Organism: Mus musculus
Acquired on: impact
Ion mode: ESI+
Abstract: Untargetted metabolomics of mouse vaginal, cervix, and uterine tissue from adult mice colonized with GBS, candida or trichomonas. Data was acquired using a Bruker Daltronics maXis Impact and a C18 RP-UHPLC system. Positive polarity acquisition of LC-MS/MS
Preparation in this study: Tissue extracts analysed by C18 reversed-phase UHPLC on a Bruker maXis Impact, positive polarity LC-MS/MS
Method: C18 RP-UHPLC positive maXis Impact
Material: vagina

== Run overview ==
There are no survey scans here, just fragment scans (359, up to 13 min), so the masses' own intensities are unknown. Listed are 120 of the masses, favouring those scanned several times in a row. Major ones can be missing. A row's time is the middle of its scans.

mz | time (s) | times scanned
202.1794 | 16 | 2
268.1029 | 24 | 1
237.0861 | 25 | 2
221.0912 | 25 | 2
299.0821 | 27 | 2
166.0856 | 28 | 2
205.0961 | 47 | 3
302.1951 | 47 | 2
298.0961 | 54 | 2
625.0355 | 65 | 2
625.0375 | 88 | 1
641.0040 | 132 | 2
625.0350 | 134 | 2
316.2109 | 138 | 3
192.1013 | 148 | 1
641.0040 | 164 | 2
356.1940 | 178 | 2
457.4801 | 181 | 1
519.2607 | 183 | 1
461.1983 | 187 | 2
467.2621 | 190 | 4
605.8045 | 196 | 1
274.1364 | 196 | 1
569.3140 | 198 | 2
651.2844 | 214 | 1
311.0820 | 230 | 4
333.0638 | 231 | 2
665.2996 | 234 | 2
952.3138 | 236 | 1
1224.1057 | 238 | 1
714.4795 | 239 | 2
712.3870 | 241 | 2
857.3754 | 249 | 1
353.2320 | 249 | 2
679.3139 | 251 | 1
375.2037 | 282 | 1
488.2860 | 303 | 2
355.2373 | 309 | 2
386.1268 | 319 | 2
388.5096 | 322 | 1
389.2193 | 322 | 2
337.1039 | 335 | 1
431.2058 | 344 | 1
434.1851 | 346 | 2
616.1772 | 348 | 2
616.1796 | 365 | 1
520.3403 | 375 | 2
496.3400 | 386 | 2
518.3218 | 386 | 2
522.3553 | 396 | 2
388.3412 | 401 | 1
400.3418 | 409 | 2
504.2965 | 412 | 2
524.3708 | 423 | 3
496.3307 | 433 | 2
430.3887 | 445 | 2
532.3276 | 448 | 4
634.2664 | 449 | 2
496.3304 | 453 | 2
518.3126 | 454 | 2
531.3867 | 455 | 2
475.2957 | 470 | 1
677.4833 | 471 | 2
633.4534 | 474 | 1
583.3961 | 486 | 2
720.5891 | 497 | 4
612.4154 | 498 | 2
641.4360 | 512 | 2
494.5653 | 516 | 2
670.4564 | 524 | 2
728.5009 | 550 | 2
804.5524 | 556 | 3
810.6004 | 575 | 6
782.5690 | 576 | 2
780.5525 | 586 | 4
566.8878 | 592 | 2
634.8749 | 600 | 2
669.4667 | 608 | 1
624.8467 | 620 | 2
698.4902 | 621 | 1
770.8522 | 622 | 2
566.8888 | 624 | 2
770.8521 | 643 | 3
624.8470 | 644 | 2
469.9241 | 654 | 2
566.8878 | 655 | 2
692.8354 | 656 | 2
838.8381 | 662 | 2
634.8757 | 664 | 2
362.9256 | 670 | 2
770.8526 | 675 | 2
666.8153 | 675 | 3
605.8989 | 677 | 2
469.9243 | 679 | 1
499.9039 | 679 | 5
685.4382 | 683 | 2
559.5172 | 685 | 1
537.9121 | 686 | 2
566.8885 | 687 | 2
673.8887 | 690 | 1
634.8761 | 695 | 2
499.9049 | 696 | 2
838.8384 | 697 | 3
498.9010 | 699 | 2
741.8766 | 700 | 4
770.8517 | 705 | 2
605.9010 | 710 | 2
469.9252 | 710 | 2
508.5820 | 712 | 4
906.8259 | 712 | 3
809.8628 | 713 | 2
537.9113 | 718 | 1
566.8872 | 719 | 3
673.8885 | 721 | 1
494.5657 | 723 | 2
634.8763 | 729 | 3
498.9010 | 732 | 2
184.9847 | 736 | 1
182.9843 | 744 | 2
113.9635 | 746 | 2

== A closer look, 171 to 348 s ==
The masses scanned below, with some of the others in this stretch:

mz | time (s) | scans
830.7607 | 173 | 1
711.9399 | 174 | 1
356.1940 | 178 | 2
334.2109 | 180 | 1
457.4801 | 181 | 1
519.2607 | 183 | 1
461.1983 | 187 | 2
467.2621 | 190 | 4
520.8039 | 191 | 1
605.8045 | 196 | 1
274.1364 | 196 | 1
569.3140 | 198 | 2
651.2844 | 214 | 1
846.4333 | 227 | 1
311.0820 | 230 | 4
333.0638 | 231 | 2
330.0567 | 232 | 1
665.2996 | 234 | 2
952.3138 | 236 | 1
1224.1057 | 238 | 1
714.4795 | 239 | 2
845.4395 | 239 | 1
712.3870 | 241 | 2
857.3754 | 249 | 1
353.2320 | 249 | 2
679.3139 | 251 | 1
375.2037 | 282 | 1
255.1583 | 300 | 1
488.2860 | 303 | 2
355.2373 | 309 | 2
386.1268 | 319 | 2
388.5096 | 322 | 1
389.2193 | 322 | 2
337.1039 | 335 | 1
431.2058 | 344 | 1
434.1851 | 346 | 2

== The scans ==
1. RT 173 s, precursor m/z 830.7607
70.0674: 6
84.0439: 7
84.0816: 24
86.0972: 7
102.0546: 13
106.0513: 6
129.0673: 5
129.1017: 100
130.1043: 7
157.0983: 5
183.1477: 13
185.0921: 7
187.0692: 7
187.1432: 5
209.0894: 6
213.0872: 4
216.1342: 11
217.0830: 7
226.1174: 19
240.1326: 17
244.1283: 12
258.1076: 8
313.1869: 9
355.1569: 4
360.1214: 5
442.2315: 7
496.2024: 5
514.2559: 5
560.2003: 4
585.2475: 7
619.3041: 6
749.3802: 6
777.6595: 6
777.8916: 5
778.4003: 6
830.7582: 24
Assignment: By mass alone: 102.0546 C4H8NO2+, 86.0972 C5H12N+, 84.0816 C5H10N+, 84.0439 C4H6NO+. Formula: undetermined. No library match.

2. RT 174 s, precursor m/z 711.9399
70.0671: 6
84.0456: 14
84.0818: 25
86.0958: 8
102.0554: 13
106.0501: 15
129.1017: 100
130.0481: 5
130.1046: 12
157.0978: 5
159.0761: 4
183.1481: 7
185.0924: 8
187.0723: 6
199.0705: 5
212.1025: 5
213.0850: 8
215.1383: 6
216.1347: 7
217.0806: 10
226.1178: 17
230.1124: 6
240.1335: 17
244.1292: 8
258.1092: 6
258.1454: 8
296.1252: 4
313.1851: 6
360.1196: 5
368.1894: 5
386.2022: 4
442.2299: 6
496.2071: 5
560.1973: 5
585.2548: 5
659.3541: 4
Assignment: By mass alone: 106.0501 C3H8NO3+, 102.0554 C4H8NO2+, 86.0958 C5H12N+. Formula: undetermined. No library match.

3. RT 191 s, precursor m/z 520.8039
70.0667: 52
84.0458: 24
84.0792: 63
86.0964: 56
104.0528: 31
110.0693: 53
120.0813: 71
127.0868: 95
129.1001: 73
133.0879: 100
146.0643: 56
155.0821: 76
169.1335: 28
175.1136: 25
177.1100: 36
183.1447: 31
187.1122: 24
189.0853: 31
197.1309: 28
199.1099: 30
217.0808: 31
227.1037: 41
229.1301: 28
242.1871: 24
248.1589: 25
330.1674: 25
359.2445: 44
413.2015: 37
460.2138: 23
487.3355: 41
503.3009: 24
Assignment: By mass alone: 127.0868 C6H11N2O+, 120.0813 C8H10N+, 86.0964 C5H12N+. Formula: undetermined. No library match.

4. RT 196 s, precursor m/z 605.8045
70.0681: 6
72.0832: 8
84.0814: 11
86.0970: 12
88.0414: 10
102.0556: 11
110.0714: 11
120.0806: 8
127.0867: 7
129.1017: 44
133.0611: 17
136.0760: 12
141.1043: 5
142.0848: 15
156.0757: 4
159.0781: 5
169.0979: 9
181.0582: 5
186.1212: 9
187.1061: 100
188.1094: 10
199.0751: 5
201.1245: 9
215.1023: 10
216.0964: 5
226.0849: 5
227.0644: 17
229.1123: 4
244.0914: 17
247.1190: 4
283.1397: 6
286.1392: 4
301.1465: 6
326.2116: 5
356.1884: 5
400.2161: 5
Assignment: By mass alone: 136.0760 C8H10NO+, 120.0806 C8H10N+, 102.0556 C4H8NO2+, 86.0970 C5H12N+, 84.0814 C5H10N+. Formula: undetermined. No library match.

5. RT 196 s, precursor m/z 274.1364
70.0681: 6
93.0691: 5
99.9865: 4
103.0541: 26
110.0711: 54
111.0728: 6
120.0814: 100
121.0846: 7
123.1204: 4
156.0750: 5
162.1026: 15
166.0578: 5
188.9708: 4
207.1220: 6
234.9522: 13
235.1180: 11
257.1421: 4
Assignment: By mass alone: 120.0814 C8H10N+, 103.0541 C8H7+, 93.0691 C7H9+. Ranked ion formulas (unconfirmed): C15H20N3S+, score 0.11. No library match.

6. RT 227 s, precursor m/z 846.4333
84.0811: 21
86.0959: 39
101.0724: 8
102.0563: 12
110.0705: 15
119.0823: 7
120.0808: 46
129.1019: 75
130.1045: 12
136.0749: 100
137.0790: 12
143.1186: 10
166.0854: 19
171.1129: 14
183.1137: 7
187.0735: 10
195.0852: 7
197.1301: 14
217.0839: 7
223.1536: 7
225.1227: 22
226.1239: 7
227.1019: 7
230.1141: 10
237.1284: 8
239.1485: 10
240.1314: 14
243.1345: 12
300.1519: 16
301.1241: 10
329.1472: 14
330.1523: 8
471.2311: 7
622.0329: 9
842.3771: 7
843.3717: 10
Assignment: By mass alone: 143.1186 C7H15N2O+, 120.0808 C8H10N+, 110.0705 C5H8N3+, 86.0959 C5H12N+, 84.0811 C5H10N+. Formula: undetermined. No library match.

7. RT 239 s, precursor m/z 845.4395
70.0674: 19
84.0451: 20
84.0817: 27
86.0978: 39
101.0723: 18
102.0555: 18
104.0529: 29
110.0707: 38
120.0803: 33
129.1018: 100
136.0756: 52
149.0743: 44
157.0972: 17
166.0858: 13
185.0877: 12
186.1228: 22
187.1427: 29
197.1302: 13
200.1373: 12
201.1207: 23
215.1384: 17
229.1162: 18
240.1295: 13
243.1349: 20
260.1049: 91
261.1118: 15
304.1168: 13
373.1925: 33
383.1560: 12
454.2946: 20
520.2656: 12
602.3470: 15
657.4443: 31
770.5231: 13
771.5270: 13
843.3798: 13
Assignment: By mass alone: 120.0803 C8H10N+, 110.0707 C5H8N3+, 102.0555 C4H8NO2+, 84.0817 C5H10N+, 84.0451 C4H6NO+. Formula: undetermined. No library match.

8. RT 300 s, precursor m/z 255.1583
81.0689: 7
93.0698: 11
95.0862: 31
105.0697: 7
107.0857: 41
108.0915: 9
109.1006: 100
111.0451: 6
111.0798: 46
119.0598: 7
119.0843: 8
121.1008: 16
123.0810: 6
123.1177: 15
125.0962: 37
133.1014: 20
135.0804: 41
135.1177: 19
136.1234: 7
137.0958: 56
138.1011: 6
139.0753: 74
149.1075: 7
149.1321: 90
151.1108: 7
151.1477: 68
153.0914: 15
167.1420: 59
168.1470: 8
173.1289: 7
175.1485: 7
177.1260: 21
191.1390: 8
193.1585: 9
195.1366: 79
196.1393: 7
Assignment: Tentative composition C12H24NaO4+. (p = 0.80).
Annotated peaks: 177.1260 C12H17O+; 167.1420 C11H19O+; 153.0914 C9H13O2+; 151.1477 C11H19+; 151.1108 C10H15O+; 149.1321 C11H17+; 139.0753 C8H11O2+; 137.0958 C9H13O+; 135.1177 C10H15+; 135.0804 C9H11O+; 133.1014 C10H13+; 125.0962 C8H13O+; 123.1177 C9H15+; 123.0810 C8H11O+; 121.1008 C9H13+; 119.0843 C9H11+; 111.0798 C7H11O+; 109.1006 C8H13+; 107.0857 C8H11+; 105.0697 C8H9+; 95.0862 C7H11+; 93.0698 C7H9+; 81.0689 C6H9+

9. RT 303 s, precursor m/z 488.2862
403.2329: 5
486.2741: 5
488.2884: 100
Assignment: Tentative composition C28H39N3NaO3+. A better scan would help confirm this.

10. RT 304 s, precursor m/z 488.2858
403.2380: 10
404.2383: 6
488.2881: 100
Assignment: Tentative composition C28H39N3NaO3+. A better scan would help confirm this. (p = 0.69).
Annotated peaks: 488.2881 C28H39N3NaO3+ precursor; 403.2380 C26H31N2O2+

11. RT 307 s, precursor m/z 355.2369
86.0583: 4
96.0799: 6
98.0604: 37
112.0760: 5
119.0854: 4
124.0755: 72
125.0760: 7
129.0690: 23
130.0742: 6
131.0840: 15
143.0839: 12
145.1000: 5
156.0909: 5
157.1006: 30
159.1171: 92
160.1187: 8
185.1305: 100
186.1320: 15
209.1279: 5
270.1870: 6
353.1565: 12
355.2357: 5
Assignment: Tentative composition C22H31N2O2+. (p = 0.77).
Annotated peaks: 355.2357 C22H31N2O2+ precursor; 209.1279 C11H17N2O2+ (loss of C11H14); 159.1171 C12H15+ (loss of C10H16N2O2); 157.1006 C12H13+ (loss of C10H18N2O2); 145.1000 C11H13+; 129.0690 C10H9+; 124.0755 C7H10NO+; 119.0854 C9H11+; 112.0760 C6H10NO+; 98.0604 C5H8NO+; 96.0799 C6H10N+

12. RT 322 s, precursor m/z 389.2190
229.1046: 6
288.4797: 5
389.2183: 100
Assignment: Tentative composition C23H30N2NaO2+. A better scan would help confirm this.

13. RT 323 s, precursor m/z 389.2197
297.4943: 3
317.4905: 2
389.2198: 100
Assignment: Tentative composition C21H25N8+. A better scan would help confirm this.

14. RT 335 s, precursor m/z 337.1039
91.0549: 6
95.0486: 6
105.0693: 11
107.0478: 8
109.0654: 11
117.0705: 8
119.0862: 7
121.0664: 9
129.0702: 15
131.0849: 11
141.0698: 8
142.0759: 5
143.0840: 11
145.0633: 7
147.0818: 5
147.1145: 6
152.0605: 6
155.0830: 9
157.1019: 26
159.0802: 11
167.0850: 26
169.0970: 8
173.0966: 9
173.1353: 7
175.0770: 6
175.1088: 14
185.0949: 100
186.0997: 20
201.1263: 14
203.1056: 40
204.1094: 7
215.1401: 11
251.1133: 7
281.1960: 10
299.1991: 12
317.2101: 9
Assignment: Tentative composition C15H22KO6+. (p = 0.54).
Ranked candidates for C15H22O6 [M+K]+: C=C(C(=O)OC)C1C(O)CC2(C)C(O)CCC(=O)C2C1O (16%); other (84%)
Annotated peaks: 203.1056 C13H15O2+; 201.1263 C14H17O+; 185.0949 C13H13O+; 173.0966 C12H13O+; 167.0850 C13H11+; 159.0802 C11H11O+; 157.1019 C12H13+; 155.0830 C7H16KO+ (loss of C8H6O5); 141.0698 C11H9+; 131.0849 C10H11+; 129.0702 C10H9+; 119.0862 C9H11+; 117.0705 C9H9+; 109.0654 C7H9O+; 105.0693 C8H9+; 95.0486 C6H7O+; 91.0549 C7H7+

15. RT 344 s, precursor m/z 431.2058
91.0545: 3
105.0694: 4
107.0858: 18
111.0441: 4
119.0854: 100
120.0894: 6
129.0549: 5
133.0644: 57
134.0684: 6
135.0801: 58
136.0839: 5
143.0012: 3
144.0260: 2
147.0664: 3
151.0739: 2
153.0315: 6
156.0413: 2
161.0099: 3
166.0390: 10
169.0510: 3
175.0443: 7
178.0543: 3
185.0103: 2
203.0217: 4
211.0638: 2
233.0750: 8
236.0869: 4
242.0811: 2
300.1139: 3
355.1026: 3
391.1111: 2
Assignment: C24H31O7+; most likely C24H30O7 as [M+H]+. No structure assigned. (p = 0.85).
Annotated peaks: 135.0801 C9H11O+; 133.0644 C9H9O+; 129.0549 C6H9O3+; 119.0854 C9H11+; 111.0441 C6H7O2+; 107.0858 C8H11+

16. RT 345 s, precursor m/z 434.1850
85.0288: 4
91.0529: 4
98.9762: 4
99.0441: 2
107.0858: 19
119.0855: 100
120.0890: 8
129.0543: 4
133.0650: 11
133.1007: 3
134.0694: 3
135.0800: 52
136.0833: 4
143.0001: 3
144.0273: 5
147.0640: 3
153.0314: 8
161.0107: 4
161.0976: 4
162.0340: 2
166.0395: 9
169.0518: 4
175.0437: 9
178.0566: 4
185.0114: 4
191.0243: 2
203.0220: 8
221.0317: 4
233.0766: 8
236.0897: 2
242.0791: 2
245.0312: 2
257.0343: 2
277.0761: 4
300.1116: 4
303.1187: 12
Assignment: By mass alone: 119.0855 C9H11+, 107.0858 C8H11+. Formula: undetermined. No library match.

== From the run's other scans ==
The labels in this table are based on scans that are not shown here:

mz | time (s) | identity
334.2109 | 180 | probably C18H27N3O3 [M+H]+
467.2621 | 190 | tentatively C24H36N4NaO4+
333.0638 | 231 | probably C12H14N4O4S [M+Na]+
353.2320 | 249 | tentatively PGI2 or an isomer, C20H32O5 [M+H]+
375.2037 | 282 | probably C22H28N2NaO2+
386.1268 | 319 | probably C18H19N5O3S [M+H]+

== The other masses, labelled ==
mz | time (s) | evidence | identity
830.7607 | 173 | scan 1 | unknown
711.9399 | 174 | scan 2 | unknown
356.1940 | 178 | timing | probably [M+Na]+ of the molecule that gives 334.2109 (C18H27N3O3)
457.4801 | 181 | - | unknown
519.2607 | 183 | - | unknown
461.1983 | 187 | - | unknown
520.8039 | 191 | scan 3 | unknown
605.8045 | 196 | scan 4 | unknown
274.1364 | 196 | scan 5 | unknown
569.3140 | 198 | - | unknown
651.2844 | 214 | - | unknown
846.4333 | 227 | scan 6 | unknown
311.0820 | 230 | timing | probably [M+H]+ of the molecule that gives 333.0638 (C12H14N4O4S)
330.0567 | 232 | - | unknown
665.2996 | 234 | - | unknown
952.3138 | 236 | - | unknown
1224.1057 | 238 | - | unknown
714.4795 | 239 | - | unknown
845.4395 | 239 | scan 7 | unknown
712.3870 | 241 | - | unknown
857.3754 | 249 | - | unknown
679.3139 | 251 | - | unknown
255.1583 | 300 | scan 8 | tentatively C12H24NaO4+
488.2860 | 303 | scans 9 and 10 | tentatively C28H39N3NaO3+
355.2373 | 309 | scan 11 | tentatively C22H31N2O2+
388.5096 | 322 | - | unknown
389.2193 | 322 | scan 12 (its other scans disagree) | tentatively C23H30N2NaO2+
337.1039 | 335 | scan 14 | tentatively C15H22KO6+
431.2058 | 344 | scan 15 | probably C24H30O7 [M+H]+
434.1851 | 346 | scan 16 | unknown

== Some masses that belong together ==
- At 180 s, 2 masses probably come from one molecule, C18H27N3O3: 334.2109 [M+H]+ and 356.1940 [M+Na]+.
- At 231 s, 2 masses probably come from one molecule, C12H14N4O4S: 333.0638 [M+Na]+ and 311.0820 [M+H]+.